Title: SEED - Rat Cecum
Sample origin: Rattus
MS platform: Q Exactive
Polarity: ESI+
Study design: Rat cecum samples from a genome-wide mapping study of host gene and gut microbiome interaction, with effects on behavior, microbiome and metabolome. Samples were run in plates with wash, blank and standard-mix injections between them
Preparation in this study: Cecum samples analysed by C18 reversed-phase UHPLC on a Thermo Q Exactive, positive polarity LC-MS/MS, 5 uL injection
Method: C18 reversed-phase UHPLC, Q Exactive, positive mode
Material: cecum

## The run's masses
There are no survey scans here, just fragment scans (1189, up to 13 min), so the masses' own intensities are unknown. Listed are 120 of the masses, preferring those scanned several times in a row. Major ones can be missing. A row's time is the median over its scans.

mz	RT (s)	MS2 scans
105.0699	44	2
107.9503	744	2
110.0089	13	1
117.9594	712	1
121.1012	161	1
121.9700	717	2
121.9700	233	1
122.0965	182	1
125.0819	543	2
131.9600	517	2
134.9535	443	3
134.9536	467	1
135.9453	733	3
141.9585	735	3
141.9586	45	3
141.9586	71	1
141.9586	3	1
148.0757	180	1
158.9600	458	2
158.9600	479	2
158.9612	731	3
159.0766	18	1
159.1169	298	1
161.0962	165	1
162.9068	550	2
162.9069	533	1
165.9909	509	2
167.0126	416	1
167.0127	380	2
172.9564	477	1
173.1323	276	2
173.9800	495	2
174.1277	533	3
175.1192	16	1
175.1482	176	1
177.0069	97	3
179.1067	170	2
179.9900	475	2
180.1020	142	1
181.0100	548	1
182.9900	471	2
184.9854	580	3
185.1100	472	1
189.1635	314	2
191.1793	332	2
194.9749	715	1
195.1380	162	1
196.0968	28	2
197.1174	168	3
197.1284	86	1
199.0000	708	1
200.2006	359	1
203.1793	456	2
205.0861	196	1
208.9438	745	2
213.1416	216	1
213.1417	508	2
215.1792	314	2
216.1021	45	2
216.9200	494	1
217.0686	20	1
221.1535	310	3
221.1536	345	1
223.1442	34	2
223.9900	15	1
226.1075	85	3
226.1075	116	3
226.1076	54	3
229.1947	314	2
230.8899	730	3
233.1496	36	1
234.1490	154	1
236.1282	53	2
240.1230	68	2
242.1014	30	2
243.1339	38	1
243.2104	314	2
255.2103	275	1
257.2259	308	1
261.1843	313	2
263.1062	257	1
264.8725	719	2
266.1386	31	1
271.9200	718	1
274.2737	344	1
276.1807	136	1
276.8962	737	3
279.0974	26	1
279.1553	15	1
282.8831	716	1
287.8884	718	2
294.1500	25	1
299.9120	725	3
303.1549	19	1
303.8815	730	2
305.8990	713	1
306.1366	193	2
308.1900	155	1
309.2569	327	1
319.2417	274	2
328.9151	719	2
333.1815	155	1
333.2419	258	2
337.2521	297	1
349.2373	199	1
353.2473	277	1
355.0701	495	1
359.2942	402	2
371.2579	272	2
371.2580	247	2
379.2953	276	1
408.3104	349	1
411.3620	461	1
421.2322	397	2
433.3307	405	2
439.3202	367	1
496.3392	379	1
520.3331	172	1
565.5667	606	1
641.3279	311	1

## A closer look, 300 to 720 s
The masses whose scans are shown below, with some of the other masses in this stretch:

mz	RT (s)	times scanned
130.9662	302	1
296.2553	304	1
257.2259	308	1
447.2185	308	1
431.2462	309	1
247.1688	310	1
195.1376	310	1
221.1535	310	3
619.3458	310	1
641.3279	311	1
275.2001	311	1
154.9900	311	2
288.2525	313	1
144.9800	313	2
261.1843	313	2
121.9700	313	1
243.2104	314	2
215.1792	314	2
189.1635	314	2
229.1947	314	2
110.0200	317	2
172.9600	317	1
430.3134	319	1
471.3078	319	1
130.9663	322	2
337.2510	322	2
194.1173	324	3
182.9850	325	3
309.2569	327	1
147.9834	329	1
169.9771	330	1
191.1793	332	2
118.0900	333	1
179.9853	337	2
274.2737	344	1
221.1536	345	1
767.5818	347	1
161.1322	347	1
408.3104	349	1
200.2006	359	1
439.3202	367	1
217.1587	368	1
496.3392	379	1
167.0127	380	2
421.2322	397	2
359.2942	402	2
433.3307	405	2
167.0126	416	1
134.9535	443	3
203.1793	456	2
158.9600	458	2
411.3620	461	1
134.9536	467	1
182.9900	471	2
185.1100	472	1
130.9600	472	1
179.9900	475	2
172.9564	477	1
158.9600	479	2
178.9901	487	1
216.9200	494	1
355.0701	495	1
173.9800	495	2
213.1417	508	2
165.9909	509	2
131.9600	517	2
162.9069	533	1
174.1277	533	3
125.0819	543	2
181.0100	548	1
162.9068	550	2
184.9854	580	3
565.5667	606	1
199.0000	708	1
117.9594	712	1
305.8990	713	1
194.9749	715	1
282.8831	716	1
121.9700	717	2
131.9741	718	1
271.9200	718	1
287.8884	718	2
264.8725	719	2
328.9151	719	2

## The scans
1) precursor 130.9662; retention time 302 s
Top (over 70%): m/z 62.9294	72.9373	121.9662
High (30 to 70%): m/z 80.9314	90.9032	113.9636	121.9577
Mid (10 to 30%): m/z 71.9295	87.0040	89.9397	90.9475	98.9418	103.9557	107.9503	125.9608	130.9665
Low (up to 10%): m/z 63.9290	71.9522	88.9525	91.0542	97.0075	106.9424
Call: Likely inorganic or metal-containing ion. Estimated probability 0.80.

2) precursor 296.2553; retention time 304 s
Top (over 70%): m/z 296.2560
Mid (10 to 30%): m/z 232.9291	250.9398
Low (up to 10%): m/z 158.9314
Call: The ion is C16H35NNaO2+. This ion alone may not settle the call.

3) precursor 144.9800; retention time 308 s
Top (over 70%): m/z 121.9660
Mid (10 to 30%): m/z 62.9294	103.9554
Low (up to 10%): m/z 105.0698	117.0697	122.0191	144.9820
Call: Likely inorganic or metal-containing ion. Estimated probability 0.80.

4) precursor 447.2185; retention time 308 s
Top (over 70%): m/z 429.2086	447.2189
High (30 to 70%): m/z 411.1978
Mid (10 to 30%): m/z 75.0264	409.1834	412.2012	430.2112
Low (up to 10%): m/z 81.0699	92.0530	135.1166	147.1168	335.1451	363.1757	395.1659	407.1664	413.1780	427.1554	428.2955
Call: Ion formula probably C28H31O5+. May be an in-source fragment.

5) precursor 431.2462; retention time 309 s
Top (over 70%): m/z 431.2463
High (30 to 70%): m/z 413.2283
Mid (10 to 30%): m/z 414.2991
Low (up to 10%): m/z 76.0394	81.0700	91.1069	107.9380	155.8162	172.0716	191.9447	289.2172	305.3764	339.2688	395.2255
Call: Neutral losses: 2 H2O to 395.2255. Small ions: 172.0716 C6H10N3O3+, 81.0700 C6H9+, 76.0394 C2H6NO2+.

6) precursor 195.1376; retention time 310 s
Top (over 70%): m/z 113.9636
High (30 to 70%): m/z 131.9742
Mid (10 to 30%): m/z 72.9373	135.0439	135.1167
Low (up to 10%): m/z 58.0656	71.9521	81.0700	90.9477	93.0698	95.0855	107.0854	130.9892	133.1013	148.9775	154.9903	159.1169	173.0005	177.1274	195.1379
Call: Ion C12H19O2+, likely [M+H]+ of C12H18O2; structure open. Some main peaks are unassigned, so the spectrum may be mixed.

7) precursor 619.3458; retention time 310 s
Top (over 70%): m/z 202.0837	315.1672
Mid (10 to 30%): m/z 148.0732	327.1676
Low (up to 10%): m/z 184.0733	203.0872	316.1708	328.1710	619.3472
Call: [M+Na]+ of C33H48N4O6, probably Stercobilinogen, CCC1C(=O)NC(Cc2[nH]c(Cc3[nH]c(CC4NC(=O)C(C)C4CC)c(C)c3CCC(=O)O)c(CCC(=O)O)c2C)C1C. Estimated probability 0.77.
Candidates for C33H48N4O6 [M+Na]+, with the chance of each:
- Stercobilinogen, CCC1C(=O)NC(Cc2[nH]c(Cc3[nH]c(CC4NC(=O)C(C)C4CC)c(C)c3CCC(=O)O)c(CCC(=O)O)c2C)C1C: 77%
- something else: 23%
Peaks:
- m/z 619.3472 precursor
- m/z 202.0837 C10H13NNaO2+
- m/z 148.0732 C7H11NNaO+

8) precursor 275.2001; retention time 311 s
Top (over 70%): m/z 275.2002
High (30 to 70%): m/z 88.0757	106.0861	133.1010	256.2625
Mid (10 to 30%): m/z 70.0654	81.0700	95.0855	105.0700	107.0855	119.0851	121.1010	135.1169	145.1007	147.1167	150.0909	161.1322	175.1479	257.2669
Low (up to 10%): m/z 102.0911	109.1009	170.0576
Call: Small ions: 161.1322 C12H17+, 147.1167 C11H15+, 145.1007 C11H13+, 135.1169 C10H15+, 133.1010 C10H13+, 121.1010 C9H13+, 119.0851 C9H11+, 109.1009 C8H13+, 107.0855 C8H11+, 105.0700 C8H9+, 95.0855 C7H11+, 81.0700 C6H9+, 70.0654 C4H8N+. Often a marker: 70.0654 (proline immonium); isomers are possible.

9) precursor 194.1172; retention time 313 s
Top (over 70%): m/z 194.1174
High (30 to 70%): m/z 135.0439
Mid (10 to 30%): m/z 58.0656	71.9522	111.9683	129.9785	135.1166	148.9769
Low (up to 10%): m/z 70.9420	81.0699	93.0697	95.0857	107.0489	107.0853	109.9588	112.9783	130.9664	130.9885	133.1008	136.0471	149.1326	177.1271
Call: Ion C11H16NO2+, likely [M]+ of C11H16NO2; structure open. Estimated probability 0.71.
Candidates for C11H16NO2 [M]+, with the chance of each:
- (4-carboxyphenyl)methyl-trimethylazanium, C[N+](C)(C)Cc1ccc(C(=O)O)cc1: 53%
- something else: 47%
Peaks:
- m/z 194.1174 precursor
- m/z 135.1166 C10H15+ (CHNO2 lost)
- m/z 135.0439 C8H7O2+ (C3H9N lost)
- m/z 133.1008 C10H13+ (CH3NO2 lost)
- m/z 81.0699 C6H9+
- m/z 58.0656 C3H8N+

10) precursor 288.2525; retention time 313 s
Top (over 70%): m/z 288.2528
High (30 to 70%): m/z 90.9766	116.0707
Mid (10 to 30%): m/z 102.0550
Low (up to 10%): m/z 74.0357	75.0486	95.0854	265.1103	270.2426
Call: [M+H]+ of C16H33NO3; probably 2-(dodecylamino)-3-hydroxybutanoic acid, CCCCCCCCCCCCNC(C(=O)O)C(C)O or a near isomer. Estimated probability 0.78.
Candidates for C16H33NO3 [M+H]+, with the chance of each:
- 2-(dodecylamino)-3-hydroxybutanoic acid, CCCCCCCCCCCCNC(C(=O)O)C(C)O: 34%
- 3-[2-hydroxydodecyl(methyl)amino]propanoic acid, CCCCCCCCCCC(O)CN(C)CCC(=O)O: 6%
- something else: 60%
Peaks:
- m/z 288.2528 precursor
- m/z 270.2426 C16H32NO2+ (H2O lost)
- m/z 116.0707 C5H10NO2+
- m/z 102.0550 C4H8NO2+
- m/z 95.0854 C7H11+

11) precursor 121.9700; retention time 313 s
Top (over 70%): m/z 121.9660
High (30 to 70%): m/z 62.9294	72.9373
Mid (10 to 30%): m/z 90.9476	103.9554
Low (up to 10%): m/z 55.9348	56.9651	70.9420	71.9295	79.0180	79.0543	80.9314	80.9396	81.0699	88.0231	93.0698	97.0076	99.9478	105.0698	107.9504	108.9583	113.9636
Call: Likely inorganic or metal-containing ion. Estimated probability 0.80.

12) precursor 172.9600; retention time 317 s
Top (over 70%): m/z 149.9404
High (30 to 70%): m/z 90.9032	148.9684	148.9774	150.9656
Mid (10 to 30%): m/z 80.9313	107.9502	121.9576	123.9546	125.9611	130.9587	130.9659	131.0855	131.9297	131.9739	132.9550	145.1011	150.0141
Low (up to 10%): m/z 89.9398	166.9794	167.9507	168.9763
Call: Likely inorganic or metal-containing ion. Estimated probability 0.80.

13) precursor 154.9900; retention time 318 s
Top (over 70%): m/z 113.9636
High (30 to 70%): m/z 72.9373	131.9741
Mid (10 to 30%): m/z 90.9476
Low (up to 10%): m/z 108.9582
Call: Likely inorganic or metal-containing ion. Estimated probability 0.80.

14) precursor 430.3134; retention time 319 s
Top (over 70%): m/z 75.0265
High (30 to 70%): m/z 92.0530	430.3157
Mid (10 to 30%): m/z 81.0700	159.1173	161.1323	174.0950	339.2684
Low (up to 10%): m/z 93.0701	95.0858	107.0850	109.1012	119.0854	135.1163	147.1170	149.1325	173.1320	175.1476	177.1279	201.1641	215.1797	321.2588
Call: Ion C27H44NOS+, likely [M+H-2H2O]+ of C27H47NO3S; structure open. Estimated probability 0.81.
Candidates for C27H47NO3S [M+H-2H2O]+, with the chance of each:
- CSCCNC(=O)CCC(C)C1CCC2C3C(O)CC4CC(O)CCC4(C)C3CCC12C: 24%
- CSCCNC(=O)CCC(C)C1CCC2C3CC(O)C4CC(O)CCC4(C)C3CCC12C (in silico): 11%
- CSCCNC(=O)CCC(C)C1CCC2C3CCC4CC(O)CCC4(C)C3CC(O)C12C: 4%
- something else: 61%
Peaks:
- m/z 430.3157 precursor
- m/z 339.2684 C24H35O+ (C3H9NS lost)
- m/z 321.2588 C24H33+
- m/z 215.1797 C16H23+
- m/z 201.1641 C15H21+
- m/z 177.1279 C12H17O+
- m/z 175.1476 C13H19+
- m/z 174.0950 C8H16NOS+
- m/z 173.1320 C13H17+
- m/z 161.1323 C12H17+
- m/z 159.1173 C12H15+
- m/z 149.1325 C11H17+
- m/z 147.1170 C11H15+
- m/z 135.1163 C10H15+
- m/z 119.0854 C9H11+
- m/z 109.1012 C8H13+
- m/z 107.0850 C8H11+
- m/z 95.0858 C7H11+
- m/z 93.0701 C7H9+
- m/z 92.0530 C3H10NS+
- m/z 81.0700 C6H9+
- m/z 75.0265 C3H7S+

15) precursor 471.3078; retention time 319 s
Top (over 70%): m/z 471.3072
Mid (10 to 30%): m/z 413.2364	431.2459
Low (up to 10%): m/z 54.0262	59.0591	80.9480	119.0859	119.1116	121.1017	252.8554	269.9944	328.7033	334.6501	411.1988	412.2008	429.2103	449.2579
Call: Ion formula probably C27H44NaO5+. This scan alone may not settle the call.

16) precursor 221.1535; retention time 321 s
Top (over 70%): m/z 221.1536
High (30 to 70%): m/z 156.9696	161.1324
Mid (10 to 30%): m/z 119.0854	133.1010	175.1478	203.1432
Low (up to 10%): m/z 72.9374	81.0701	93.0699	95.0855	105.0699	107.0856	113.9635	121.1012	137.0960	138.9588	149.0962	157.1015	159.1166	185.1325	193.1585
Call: Ion C14H21O2+, likely [M+H]+ of C14H20O2; structure open. Estimated probability 0.88.
Candidates for C14H20O2 [M+H]+, with the chance of each:
- C=C1CCCC2(C)CC3OC(=O)CC3CC12: 10%
- something else: 90%
Peaks:
- m/z 221.1536 precursor
- m/z 203.1432 C14H19O+ (H2O lost)
- m/z 193.1585 C13H21O+ (CO lost)
- m/z 185.1325 C14H17+ (2 H2O lost)
- m/z 175.1478 C13H19+ (CH2O2 lost)
- m/z 161.1324 C12H17+ (C2H4O2 lost)
- m/z 159.1166 C12H15+ (C2H6O2 lost)
- m/z 157.1015 C12H13+
- m/z 149.0962 C10H13O+ (C4H8O lost)
- m/z 137.0960 C9H13O+ (C5H8O lost)
- m/z 133.1010 C10H13+ (C4H8O2 lost)
- m/z 121.1012 C9H13+
- m/z 119.0854 C9H11+
- m/z 107.0856 C8H11+
- m/z 105.0699 C8H9+
- m/z 95.0855 C7H11+
- m/z 93.0699 C7H9+
- m/z 81.0701 C6H9+

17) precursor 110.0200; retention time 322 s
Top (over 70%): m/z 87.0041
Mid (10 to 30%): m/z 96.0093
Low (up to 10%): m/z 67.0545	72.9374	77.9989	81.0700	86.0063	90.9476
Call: Likely inorganic or metal-containing ion. This scan alone may not settle the call. Estimated probability 0.90.

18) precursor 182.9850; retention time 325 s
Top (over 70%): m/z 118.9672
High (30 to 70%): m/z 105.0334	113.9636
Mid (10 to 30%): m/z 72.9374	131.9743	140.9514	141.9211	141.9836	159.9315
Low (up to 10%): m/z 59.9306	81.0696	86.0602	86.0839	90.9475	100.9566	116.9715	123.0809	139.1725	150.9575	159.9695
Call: Likely inorganic or metal-containing ion. Estimated probability 0.80.

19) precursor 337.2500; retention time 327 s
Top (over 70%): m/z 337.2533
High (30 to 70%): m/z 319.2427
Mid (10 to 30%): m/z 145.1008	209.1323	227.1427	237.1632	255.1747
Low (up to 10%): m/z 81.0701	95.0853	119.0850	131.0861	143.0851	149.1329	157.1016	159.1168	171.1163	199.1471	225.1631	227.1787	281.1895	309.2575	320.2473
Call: Small ions: 171.1163 C13H15+, 159.1168 C12H15+, 157.1016 C12H13+, 149.1329 C11H17+, 145.1008 C11H13+, 143.0851 C11H11+, 131.0861 C10H11+, 119.0850 C9H11+, 95.0853 C7H11+, 81.0701 C6H9+.

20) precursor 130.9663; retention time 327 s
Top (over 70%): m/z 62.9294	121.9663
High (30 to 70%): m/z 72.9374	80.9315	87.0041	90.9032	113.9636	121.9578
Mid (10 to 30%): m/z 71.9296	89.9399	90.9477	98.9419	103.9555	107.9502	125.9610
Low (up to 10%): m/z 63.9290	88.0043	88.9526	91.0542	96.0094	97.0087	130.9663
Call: Likely inorganic or metal-containing ion. Estimated probability 0.80.

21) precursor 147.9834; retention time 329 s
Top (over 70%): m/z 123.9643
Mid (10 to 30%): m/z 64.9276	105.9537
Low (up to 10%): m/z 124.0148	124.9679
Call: Likely inorganic or metal-containing ion. Estimated probability 0.80.

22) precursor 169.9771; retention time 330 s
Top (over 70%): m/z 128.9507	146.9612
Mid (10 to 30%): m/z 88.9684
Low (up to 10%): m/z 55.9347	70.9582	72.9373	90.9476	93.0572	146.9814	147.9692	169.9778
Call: Likely inorganic or metal-containing ion. Estimated probability 0.80.

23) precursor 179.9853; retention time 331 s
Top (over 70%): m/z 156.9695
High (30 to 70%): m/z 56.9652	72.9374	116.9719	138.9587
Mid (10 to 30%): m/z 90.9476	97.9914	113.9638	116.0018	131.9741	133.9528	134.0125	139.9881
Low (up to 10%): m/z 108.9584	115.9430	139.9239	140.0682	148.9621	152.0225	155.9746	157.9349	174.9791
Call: Likely iron adduct ion: FeC5H6N3O+. Estimated probability 0.94.

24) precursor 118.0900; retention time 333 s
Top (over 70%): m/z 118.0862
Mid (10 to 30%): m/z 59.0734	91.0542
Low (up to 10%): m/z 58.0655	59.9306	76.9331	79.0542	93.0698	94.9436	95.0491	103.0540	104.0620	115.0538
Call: No annotation.

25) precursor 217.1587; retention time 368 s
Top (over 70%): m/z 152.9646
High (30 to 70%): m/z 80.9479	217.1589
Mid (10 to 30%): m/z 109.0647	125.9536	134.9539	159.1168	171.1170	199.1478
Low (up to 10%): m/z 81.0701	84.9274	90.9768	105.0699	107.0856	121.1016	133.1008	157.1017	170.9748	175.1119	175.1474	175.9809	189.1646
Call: The ion is C15H21O+. Some main peaks are unassigned, so the spectrum may be mixed.

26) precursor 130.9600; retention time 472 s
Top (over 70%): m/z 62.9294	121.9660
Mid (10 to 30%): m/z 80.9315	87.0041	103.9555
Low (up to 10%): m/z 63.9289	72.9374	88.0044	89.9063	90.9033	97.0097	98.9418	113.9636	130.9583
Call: Likely inorganic or metal-containing ion. Estimated probability 0.80.

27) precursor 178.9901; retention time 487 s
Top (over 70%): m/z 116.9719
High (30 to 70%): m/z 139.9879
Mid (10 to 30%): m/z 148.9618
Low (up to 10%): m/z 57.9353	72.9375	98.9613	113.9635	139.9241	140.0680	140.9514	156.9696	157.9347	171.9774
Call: Likely inorganic or metal-containing ion. Estimated probability 0.80.

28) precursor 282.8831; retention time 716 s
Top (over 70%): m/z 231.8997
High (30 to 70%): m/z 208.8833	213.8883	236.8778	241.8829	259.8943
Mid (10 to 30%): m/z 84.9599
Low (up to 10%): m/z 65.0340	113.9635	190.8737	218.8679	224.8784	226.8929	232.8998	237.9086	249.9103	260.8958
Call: Likely inorganic or metal-containing ion. Estimated probability 0.80.

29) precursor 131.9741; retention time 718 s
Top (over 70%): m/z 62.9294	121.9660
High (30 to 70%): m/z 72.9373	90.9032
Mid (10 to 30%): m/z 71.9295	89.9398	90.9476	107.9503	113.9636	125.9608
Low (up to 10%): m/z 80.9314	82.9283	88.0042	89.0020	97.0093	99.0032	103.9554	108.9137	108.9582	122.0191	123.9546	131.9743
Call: Likely inorganic or metal-containing ion. Estimated probability 0.80.

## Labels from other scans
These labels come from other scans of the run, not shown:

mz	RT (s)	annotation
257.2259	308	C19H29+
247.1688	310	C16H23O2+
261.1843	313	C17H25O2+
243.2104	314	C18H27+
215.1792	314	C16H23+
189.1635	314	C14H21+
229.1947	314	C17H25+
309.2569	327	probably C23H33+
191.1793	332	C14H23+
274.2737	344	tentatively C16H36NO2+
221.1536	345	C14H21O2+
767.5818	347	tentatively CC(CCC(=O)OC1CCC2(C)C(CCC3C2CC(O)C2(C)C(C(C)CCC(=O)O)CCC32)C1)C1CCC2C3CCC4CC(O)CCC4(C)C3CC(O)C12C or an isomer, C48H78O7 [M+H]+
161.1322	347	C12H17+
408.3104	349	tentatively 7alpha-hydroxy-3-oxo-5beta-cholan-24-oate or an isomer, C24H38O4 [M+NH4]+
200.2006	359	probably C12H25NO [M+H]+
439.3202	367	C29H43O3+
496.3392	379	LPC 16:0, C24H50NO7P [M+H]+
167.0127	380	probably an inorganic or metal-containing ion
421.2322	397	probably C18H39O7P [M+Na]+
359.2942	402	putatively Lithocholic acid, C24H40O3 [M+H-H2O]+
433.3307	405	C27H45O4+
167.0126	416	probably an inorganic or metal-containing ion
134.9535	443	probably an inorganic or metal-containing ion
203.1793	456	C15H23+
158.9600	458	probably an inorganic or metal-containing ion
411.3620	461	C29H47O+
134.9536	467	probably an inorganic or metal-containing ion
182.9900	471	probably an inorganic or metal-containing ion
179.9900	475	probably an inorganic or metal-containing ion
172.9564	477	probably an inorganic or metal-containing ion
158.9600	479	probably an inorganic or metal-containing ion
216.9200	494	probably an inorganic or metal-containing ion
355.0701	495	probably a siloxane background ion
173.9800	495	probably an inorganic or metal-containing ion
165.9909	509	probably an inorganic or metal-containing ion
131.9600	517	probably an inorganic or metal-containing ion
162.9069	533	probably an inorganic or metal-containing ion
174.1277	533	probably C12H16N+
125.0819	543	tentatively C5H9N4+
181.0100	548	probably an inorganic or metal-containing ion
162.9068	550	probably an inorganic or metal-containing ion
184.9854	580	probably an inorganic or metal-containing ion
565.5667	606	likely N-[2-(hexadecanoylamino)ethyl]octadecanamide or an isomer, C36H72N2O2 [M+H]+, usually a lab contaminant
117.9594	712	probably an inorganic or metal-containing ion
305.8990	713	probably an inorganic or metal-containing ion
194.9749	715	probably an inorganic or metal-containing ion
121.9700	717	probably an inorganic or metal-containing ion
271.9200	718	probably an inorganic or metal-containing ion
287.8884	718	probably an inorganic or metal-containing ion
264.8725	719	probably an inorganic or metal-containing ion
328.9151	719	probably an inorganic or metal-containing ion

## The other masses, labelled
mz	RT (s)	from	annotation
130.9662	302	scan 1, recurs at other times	probably an inorganic or metal-containing ion (perhaps background, or a peak's tail)
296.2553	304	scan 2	probably C16H35NNaO2+
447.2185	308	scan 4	tentatively C28H31O5+
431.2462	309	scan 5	no label
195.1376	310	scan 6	probably C12H18O2 [M+H]+ (the spectrum may be mixed)
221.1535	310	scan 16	probably C14H20O2 [M+H]+
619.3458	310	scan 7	likely Stercobilinogen, C33H48N4O6 [M+Na]+
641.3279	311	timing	probably [M+2Na-H]+ of the molecule that gives 619.3458 (likely Stercobilinogen)
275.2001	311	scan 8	no label
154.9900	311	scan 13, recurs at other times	probably an inorganic or metal-containing ion (perhaps background, or a peak's tail)
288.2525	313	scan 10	likely 2-(dodecylamino)-3-hydroxybutanoic acid or an isomer, C16H33NO3 [M+H]+
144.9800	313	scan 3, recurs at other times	probably an inorganic or metal-containing ion (perhaps background, or a peak's tail)
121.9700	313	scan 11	probably an inorganic or metal-containing ion
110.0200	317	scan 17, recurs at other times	probably an inorganic or metal-containing ion (perhaps background, or a peak's tail)
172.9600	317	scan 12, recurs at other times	probably an inorganic or metal-containing ion (perhaps background, or a peak's tail)
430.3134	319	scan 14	probably C27H47NO3S [M+H-2H2O]+
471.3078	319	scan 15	tentatively C27H44NaO5+
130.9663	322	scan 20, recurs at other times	probably an inorganic or metal-containing ion (perhaps background, or a peak's tail)
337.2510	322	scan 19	no label
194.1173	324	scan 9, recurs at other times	probably C11H16NO2 [M]+ (perhaps background, or a peak's tail)
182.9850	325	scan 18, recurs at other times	probably an inorganic or metal-containing ion (perhaps background, or a peak's tail)
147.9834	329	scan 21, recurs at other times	probably an inorganic or metal-containing ion (perhaps background, or a peak's tail)
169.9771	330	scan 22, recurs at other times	probably an inorganic or metal-containing ion (perhaps background, or a peak's tail)
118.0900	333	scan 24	no label
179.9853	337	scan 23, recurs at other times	probably an iron adduct ion (perhaps background, or a peak's tail)
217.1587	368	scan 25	probably C15H21O+ (the spectrum may be mixed)
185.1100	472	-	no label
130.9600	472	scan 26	probably an inorganic or metal-containing ion
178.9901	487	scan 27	probably an inorganic or metal-containing ion
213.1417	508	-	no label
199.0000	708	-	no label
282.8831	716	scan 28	probably an inorganic or metal-containing ion
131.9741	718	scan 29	probably an inorganic or metal-containing ion

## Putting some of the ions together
- At 310 s, 2 masses probably come from one molecule, likely Stercobilinogen (C33H48N4O6): 619.3458 [M+Na]+ and 641.3279 [M+2Na-H]+.